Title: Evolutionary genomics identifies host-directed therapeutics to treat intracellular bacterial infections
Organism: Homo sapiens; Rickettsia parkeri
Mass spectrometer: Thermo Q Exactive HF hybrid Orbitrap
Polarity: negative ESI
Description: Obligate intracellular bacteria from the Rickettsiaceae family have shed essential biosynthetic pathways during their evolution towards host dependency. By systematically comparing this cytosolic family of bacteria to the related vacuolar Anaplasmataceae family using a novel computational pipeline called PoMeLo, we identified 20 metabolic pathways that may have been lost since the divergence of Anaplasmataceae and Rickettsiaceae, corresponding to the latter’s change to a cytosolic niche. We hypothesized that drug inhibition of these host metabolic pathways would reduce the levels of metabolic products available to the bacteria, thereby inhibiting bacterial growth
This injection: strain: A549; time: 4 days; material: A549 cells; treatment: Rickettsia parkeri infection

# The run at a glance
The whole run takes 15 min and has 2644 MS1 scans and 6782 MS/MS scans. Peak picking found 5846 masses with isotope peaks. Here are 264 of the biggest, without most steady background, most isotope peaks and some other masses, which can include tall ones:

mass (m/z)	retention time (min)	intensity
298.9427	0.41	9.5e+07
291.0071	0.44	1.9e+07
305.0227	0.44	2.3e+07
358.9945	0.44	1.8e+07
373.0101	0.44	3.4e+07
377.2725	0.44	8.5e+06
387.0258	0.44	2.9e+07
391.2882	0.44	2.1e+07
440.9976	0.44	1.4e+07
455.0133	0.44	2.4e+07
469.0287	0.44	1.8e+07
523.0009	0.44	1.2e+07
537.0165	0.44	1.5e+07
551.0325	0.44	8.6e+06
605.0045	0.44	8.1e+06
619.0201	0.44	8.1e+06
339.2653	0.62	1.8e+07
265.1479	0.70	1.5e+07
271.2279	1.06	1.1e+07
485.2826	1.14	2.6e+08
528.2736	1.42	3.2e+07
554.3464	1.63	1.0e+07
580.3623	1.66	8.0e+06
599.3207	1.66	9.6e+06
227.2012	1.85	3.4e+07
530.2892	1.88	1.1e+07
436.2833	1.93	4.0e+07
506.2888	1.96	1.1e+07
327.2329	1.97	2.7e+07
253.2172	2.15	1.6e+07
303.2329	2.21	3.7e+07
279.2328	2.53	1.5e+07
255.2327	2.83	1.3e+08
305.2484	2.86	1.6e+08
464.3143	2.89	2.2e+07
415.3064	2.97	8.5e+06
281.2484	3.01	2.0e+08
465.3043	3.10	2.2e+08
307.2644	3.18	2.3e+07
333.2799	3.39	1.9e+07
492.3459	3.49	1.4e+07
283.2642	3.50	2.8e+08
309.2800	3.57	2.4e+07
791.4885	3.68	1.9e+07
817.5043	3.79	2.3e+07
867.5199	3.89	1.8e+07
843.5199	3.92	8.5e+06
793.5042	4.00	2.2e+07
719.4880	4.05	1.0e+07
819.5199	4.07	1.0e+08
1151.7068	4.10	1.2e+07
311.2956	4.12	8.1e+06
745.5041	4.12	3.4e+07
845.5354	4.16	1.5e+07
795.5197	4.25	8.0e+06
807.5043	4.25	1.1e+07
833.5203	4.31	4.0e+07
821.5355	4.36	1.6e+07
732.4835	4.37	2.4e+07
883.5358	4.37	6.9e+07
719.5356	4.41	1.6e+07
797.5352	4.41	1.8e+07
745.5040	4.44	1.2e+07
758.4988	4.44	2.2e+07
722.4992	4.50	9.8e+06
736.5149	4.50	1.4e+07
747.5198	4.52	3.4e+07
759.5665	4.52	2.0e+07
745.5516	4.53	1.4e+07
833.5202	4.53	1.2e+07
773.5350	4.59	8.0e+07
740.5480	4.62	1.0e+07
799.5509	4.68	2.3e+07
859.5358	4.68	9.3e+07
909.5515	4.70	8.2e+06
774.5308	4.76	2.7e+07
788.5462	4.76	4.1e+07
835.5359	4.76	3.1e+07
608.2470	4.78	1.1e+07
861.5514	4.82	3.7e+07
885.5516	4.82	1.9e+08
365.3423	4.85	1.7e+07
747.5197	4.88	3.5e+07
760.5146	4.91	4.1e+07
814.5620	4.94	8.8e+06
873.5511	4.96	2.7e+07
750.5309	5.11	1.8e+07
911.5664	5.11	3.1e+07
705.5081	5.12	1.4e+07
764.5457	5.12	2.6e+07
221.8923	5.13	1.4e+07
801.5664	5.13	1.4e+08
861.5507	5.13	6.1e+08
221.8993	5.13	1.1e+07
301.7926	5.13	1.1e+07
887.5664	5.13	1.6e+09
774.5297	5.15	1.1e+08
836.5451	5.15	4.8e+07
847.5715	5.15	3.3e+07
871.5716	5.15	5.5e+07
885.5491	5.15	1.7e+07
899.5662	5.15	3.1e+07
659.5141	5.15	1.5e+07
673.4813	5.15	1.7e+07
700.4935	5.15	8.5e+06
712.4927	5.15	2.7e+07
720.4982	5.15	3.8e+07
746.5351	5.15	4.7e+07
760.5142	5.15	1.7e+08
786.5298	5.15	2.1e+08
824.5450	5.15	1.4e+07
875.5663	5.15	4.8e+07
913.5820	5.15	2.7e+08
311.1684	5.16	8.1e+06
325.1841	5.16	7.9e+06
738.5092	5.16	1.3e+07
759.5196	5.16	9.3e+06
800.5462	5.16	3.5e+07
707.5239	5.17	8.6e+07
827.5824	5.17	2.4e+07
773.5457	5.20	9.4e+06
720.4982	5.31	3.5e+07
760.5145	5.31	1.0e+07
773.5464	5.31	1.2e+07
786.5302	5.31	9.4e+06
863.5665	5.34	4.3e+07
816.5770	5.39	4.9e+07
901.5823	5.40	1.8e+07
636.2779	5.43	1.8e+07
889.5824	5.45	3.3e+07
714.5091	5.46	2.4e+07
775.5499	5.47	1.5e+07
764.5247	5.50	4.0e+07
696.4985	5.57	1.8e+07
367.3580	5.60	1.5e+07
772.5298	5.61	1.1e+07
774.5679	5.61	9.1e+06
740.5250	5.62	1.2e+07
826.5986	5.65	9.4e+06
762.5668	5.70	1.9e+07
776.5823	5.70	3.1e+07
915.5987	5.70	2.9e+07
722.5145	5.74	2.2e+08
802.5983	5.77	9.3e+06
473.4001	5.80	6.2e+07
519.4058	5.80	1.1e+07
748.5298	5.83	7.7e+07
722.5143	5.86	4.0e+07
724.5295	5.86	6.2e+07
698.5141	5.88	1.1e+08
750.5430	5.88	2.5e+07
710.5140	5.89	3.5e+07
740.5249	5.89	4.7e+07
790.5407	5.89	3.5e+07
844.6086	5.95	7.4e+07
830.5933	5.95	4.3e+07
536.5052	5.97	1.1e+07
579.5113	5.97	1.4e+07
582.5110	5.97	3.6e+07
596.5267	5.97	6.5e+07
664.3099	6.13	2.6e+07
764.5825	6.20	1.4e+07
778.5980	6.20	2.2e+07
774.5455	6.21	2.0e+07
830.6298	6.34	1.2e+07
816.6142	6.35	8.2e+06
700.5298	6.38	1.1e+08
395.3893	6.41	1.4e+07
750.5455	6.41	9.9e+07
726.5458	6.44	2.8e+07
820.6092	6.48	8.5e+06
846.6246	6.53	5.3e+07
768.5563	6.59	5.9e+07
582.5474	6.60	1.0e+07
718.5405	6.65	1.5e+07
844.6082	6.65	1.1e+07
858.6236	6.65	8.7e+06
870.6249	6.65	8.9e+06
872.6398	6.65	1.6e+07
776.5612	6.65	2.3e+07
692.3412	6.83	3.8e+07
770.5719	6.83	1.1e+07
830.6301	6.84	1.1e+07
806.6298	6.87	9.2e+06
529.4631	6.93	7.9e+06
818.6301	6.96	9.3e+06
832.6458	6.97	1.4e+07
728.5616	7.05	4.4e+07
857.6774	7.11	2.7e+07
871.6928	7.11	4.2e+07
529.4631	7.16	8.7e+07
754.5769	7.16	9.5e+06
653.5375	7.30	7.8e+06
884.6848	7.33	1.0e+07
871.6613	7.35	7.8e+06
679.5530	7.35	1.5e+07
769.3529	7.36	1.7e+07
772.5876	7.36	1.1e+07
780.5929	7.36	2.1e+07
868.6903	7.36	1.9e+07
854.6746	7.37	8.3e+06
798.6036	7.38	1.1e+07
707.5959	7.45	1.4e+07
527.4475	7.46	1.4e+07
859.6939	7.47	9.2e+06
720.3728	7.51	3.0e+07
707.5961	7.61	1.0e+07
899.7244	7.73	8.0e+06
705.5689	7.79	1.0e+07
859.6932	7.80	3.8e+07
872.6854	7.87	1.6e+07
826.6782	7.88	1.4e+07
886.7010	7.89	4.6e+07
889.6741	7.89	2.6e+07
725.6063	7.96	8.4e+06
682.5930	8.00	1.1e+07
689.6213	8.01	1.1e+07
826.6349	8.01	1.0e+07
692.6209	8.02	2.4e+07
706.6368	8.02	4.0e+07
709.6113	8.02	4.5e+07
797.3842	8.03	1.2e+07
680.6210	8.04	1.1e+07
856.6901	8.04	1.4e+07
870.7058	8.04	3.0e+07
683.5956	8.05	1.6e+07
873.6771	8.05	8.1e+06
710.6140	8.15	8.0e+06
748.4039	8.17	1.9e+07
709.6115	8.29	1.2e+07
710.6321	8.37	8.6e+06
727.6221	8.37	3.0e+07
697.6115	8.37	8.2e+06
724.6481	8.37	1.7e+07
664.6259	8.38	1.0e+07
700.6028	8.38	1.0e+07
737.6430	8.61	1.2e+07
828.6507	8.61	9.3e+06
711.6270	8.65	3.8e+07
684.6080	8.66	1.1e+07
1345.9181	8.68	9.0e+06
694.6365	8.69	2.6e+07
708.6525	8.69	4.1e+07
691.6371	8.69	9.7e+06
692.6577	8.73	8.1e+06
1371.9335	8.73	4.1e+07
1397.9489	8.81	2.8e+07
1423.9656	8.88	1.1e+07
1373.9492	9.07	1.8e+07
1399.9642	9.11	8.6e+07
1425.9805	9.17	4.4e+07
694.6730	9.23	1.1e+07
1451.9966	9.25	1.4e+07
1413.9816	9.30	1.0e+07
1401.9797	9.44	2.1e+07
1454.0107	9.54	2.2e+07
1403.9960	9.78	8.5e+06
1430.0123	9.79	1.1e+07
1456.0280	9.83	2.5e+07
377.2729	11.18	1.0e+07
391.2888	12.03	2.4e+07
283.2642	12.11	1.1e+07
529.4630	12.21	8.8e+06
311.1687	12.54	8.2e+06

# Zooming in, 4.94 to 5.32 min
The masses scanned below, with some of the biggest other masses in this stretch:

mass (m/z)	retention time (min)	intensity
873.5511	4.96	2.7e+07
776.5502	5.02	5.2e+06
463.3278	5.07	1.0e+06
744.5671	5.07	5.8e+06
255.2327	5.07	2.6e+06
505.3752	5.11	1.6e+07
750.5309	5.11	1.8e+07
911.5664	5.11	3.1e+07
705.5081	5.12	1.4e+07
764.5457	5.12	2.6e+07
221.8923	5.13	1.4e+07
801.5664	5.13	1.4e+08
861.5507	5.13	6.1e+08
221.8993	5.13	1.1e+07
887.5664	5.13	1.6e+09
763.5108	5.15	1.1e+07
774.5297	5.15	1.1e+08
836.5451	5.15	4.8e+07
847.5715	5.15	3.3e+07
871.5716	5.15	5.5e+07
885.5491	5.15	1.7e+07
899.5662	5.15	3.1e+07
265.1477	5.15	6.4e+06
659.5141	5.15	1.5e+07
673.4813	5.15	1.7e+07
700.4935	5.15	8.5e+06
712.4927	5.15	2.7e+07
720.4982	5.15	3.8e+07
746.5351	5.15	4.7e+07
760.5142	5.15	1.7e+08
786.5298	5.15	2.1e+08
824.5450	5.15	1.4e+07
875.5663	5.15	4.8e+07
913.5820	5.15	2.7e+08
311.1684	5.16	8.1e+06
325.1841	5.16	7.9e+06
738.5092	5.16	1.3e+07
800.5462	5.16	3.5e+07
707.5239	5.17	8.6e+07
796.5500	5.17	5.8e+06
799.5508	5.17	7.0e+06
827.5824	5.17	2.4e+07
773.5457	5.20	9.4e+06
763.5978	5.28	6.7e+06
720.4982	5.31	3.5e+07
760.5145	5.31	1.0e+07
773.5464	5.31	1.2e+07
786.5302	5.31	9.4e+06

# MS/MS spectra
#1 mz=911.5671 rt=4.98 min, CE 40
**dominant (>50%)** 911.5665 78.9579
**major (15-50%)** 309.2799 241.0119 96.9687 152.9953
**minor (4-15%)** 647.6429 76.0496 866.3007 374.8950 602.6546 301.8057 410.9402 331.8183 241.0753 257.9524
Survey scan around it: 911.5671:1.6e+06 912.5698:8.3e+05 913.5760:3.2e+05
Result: The ion is C49H84O13P-.

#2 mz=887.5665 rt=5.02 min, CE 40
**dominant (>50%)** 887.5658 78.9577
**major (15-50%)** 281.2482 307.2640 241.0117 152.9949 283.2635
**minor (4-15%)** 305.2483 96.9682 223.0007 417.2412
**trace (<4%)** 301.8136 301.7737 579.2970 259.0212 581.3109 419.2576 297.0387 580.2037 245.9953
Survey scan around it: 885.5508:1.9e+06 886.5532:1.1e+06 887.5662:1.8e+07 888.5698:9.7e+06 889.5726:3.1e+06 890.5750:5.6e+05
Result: Lipid: PI 38:3 (C47H85O13P, [M-H]-).
Peak assignments:
  152.9949 = C3H6O5P-
  223.0007 = C6H8O7P-
  241.0117 = C6H10O8P-
  259.0212 = C6H12O9P-
  281.2482 = C18H33O2-
  283.2635 = C18H35O2-
  305.2483 = C20H33O2-
  307.2640 = C20H35O2-
  417.2412 = C21H38O6P-
  887.5658 = C47H84O13P- precursor

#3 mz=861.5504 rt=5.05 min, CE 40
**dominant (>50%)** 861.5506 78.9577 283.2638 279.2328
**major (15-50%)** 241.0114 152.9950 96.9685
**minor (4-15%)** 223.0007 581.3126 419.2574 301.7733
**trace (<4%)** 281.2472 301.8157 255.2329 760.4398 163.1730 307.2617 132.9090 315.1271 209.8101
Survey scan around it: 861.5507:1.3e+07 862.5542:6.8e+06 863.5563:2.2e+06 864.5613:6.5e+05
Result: [M-H]- of PI 18:0_18:2, C45H83O13P (rule-based lipid annotation).
Peak assignments:
  96.9685 = H2O4P-
  152.9950 = C3H6O5P-
  223.0007 = C6H8O7P-
  241.0114 = C6H10O8P-
  279.2328 = C18H31O2-
  283.2638 = C18H35O2-
  861.5506 = C45H82O13P- precursor

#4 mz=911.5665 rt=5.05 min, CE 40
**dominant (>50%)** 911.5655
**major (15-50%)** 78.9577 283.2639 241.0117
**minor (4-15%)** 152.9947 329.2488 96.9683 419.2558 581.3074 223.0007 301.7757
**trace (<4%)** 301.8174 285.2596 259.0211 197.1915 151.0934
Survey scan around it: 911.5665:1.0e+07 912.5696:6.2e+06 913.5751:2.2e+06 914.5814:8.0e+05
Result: The fragments point to phosphatidylinositol: PI 18:0_22:5, C49H85O13P, [M-H]-.
Peak assignments:
  152.9947 = C3H6O5P-
  223.0007 = C6H8O7P-
  241.0117 = C6H10O8P-
  259.0211 = C6H12O9P-
  283.2639 = C18H35O2-
  329.2488 = C22H33O2-
  419.2558 = C21H40O6P-
  581.3074 = C27H50O11P-
  911.5655 = C49H84O13P- precursor

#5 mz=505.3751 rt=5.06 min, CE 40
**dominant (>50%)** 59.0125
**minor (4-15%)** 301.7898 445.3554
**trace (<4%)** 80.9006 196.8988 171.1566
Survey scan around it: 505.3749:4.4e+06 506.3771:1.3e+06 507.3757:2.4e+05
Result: Tentative composition C27H53O8-. A better scan would help confirm this.

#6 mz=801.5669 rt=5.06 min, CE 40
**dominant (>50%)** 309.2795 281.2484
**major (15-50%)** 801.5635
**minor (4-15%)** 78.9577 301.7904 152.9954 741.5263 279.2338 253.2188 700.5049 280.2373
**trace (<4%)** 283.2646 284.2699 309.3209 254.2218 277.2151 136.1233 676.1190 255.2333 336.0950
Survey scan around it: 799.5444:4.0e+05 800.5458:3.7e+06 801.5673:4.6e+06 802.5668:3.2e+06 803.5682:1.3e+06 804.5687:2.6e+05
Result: [M-H]- of PG 18:1_20:1, C44H83O10P (rule-based lipid annotation).
Peak assignments:
  152.9954 = C3H6O5P-
  281.2484 = C18H33O2-
  309.2795 = C20H37O2-
  801.5635 = C44H82O10P- precursor

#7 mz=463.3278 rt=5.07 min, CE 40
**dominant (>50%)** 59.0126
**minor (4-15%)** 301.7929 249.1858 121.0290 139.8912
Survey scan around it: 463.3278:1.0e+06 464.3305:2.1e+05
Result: Tentative composition C24H47O8-. A better scan would help confirm this.

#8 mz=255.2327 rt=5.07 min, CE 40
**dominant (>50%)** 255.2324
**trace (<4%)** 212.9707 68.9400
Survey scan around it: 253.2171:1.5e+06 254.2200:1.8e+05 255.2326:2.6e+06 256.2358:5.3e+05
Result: Tentative composition C16H31O2-. A better scan would help confirm this.

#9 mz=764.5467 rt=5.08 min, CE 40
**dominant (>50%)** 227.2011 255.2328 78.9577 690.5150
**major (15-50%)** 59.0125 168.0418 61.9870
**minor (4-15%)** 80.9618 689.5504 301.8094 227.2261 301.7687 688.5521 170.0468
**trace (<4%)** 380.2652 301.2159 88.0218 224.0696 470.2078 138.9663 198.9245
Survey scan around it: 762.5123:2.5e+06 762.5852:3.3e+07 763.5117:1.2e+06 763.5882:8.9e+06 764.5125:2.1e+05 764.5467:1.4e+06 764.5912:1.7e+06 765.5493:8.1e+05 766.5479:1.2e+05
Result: The ion is C40H79NO10P-.
Peak assignments:
  168.0418 = C8H8O4-•
  227.2011 = C14H27O2-
  255.2328 = C16H31O2-

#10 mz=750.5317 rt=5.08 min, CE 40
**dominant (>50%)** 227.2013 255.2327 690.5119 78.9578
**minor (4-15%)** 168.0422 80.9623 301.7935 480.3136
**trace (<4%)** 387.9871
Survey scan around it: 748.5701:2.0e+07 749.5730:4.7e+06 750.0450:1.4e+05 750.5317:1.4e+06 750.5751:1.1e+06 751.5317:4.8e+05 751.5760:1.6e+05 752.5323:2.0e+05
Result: Likely formula C38H76NO8P ([M+HCOO]-, ion C39H77NO10P-). A better scan would help confirm this.
Peak assignments:
  168.0422 = C4H11NO4P-
  227.2013 = C14H27O2-
  255.2327 = C16H31O2-

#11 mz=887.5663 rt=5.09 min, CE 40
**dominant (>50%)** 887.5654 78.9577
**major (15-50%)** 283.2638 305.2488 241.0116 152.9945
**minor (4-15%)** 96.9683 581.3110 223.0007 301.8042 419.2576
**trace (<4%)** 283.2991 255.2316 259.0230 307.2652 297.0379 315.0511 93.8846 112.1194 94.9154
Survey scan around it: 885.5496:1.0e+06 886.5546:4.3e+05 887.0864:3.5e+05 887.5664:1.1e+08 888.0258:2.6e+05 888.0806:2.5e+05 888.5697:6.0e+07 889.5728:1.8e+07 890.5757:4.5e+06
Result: Lipid: PI 18:0_20:3 (C47H85O13P, [M-H]-).
Peak assignments:
  223.0007 = C6H8O7P-
  241.0116 = C6H10O8P-
  283.2638 = C18H35O2-
  305.2488 = C20H33O2-
  419.2576 = C28H35O3-
  887.5654 = C47H84O13P- precursor

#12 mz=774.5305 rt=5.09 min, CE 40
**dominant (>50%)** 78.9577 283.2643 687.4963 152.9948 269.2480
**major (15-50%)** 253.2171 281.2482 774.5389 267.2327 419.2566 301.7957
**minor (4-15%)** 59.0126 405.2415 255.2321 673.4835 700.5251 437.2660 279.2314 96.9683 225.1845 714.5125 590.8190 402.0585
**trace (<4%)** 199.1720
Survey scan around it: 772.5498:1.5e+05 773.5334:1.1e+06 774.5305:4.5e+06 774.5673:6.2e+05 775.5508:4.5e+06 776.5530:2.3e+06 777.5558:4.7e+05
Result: [M-H]- of PS 35:1, C41H78NO10P (rule-based lipid annotation).
Peak assignments:
  152.9948 = C3H6O5P-
  253.2171 = C16H29O2-
  255.2321 = C16H31O2-
  267.2327 = C17H31O2-
  269.2480 = C17H33O2-
  281.2482 = C18H33O2-
  283.2643 = C18H35O2-
  405.2415 = C20H38O6P-
  419.2566 = C21H40O6P-
  437.2660 = C21H42O7P-
  673.4835 = C40H68NO5P-•
  687.4963 = C38H72O8P- (loss of C3H5NO2)

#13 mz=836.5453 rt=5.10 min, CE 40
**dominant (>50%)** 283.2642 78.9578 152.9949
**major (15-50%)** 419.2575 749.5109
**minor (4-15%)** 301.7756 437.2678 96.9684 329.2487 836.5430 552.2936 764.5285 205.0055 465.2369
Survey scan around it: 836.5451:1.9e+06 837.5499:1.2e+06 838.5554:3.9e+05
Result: phosphatidylserine; PS 18:0_22:5; C46H80NO10P; [M-H]-. Chain lengths come from the fragments; sn-positions and double-bond positions are open.
Peak assignments:
  152.9949 = C3H6O5P-
  205.0055 = C10H6O3P-
  283.2642 = C18H35O2-
  329.2487 = C22H33O2-
  552.2936 = C25H47NO10P-
  749.5109 = C43H74O8P- (loss of C3H5NO2)
  836.5430 = C46H79NO10P- precursor

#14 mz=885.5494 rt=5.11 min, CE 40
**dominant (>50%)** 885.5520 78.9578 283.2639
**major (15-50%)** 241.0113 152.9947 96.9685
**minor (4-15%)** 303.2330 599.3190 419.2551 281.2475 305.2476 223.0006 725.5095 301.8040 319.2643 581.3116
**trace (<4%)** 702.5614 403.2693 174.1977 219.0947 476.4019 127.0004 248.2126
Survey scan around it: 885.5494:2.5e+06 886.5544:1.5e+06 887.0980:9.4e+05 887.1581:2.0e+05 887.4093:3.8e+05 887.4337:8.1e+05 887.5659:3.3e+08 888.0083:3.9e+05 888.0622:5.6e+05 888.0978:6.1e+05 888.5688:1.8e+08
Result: Fragments are those of a phosphatidylinositol. Mass fits PI 38:4, C47H83O13P, as [M-H]-.
Peak assignments:
  152.9947 = C3H6O5P-
  223.0006 = C6H8O7P-
  241.0113 = C6H10O8P-
  281.2475 = C18H33O2-
  283.2639 = C18H35O2-
  303.2330 = C20H31O2-
  305.2476 = C20H33O2-
  319.2643 = C21H35O2-
  419.2551 = C21H40O6P-
  599.3190 = C27H52O12P-
  725.5095 = C41H74O8P-
  885.5520 = C47H82O13P- precursor

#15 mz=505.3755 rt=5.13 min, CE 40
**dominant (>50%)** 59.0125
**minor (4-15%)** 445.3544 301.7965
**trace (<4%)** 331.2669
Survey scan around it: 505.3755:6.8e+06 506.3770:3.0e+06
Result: Tentative composition C27H53O8-. A better scan would help confirm this.

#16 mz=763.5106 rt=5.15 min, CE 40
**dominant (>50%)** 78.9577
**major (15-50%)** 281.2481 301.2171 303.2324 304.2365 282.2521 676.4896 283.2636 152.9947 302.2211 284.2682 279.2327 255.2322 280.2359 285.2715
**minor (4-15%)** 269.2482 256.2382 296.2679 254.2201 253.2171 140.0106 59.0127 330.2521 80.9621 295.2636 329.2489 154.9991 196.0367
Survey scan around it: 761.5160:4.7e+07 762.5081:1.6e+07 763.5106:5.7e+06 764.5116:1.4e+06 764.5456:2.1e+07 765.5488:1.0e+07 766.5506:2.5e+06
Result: Tentative composition C43H73NO8P-. The selected precursor is its M+1 isotope peak.

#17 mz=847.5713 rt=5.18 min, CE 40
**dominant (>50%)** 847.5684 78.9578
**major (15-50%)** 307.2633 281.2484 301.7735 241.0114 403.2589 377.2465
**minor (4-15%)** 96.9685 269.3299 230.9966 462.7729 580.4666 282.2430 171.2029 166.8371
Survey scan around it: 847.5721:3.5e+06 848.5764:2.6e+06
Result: Elutes with scan 6, and the two masses fit one molecule, C44H83O10P, as [M-H]- there and [M+HCOO]- here. So this ion is probably C45H84O12P-.

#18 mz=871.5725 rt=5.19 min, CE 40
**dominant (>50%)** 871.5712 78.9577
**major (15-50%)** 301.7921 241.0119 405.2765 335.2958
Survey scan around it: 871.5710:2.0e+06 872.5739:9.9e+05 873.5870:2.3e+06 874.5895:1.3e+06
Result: Tentative composition C47H84O12P-.

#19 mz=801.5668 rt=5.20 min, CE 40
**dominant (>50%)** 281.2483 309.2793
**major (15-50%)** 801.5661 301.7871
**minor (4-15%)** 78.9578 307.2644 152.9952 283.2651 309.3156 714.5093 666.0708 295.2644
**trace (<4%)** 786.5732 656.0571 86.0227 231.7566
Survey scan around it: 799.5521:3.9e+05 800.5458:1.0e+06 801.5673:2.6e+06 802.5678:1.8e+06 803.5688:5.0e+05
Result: Lipid: PG 18:1_20:1 (C44H83O10P, [M-H]-). Chain lengths come from the fragments; sn-positions and double-bond positions are open.
Peak assignments:
  152.9952 = C3H6O5P-
  281.2483 = C18H33O2-
  295.2644 = C19H35O2-
  307.2644 = C20H35O2-
  309.2793 = C20H37O2-
  309.3156 = C21H41O-
  801.5661 = C44H82O10P- precursor

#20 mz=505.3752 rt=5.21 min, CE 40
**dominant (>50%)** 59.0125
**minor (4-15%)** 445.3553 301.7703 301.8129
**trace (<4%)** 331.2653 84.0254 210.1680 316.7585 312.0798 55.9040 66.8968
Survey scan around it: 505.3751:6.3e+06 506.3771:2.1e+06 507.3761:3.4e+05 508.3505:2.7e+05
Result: Tentative composition C27H53O8-. A better scan would help confirm this.

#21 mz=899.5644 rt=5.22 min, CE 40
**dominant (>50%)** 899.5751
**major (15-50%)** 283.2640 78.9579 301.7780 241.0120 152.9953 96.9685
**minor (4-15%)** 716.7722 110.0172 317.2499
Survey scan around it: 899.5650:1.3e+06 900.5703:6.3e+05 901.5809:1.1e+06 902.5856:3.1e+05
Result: phosphatidylinositol; PI 18:0_21:4; C48H85O13P; [M-H]-.
Peak assignments:
  152.9953 = C3H6O5P-
  241.0120 = C6H10O8P-
  283.2640 = C18H35O2-

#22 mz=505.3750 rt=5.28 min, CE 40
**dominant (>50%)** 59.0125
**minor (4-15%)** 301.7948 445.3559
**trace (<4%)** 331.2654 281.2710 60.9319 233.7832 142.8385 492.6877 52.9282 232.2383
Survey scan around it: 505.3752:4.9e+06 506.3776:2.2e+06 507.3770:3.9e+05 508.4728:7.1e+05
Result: Tentative composition C27H53O8-. A better scan would help confirm this.

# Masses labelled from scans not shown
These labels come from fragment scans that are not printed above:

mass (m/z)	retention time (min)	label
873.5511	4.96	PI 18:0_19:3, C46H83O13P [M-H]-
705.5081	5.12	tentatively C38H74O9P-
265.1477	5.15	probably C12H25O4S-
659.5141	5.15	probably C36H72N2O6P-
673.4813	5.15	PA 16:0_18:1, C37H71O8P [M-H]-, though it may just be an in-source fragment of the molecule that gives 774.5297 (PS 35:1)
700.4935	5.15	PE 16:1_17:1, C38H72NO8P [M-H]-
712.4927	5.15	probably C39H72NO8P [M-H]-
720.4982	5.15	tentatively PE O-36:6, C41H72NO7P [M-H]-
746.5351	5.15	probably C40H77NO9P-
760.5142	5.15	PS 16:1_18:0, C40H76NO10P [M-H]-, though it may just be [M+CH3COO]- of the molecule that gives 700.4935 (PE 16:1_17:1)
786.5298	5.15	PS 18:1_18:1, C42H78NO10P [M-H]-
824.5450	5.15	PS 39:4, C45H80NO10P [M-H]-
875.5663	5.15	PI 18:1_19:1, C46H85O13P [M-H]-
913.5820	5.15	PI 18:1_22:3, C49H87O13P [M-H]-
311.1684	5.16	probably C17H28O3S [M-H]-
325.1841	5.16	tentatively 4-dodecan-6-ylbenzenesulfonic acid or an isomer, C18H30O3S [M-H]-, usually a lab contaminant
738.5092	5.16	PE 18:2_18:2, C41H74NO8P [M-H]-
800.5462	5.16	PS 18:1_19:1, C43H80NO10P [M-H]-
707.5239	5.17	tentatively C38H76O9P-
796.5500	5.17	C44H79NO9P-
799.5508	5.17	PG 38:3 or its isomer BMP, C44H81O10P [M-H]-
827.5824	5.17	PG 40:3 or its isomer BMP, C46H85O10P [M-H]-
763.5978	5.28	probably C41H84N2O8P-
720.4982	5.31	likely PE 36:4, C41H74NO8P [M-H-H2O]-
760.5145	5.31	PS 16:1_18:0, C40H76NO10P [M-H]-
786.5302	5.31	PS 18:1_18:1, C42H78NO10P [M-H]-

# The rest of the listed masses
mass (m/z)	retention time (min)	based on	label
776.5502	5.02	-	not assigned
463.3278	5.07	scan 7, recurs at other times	tentatively C24H47O8- (perhaps background, or a peak's tail)
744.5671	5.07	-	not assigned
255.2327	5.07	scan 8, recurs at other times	tentatively C16H31O2- (perhaps background, or a peak's tail)
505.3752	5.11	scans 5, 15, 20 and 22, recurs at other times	tentatively C27H53O8- (perhaps background, or a peak's tail)
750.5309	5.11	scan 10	probably C38H76NO8P [M+HCOO]-
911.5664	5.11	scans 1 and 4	PI 18:0_22:5, C49H85O13P [M-H]-
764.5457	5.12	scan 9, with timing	probably [M+CH3COO]- of the molecule that gives 750.5309 (C38H76NO8P)
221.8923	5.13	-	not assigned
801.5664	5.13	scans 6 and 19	PG 18:1_20:1 or its isomer BMP, C44H83O10P [M-H]-
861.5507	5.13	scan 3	PI 18:0_18:2, C45H83O13P [M-H]-
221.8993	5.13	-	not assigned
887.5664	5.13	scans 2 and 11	PI 38:3, C47H85O13P [M-H]-
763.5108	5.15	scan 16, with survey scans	probably an isotope peak of 760.5142
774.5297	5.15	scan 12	PS 35:1, C41H78NO10P [M-H]-
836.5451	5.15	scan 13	PS 18:0_22:5, C46H80NO10P [M-H]-
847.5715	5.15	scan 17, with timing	probably [M+HCOO]- of the molecule that gives 801.5664 (PG 18:1_20:1 or its isomer BMP)
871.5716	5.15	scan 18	tentatively C47H84O12P-
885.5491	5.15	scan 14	PI 38:4, C47H83O13P [M-H]-
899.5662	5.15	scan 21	PI 18:0_21:4, C48H85O13P [M-H]-
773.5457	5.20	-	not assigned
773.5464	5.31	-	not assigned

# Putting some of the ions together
- At 5.11 min, 2 masses probably come from one molecule, C38H76NO8P: 750.5309 [M+HCOO]- and 764.5457 [M+CH3COO]-.
- At 5.13 min, 2 masses probably come from one molecule, PG 18:1_20:1 or its isomer BMP (C44H83O10P): 801.5664 [M-H]- and 847.5715 [M+HCOO]-.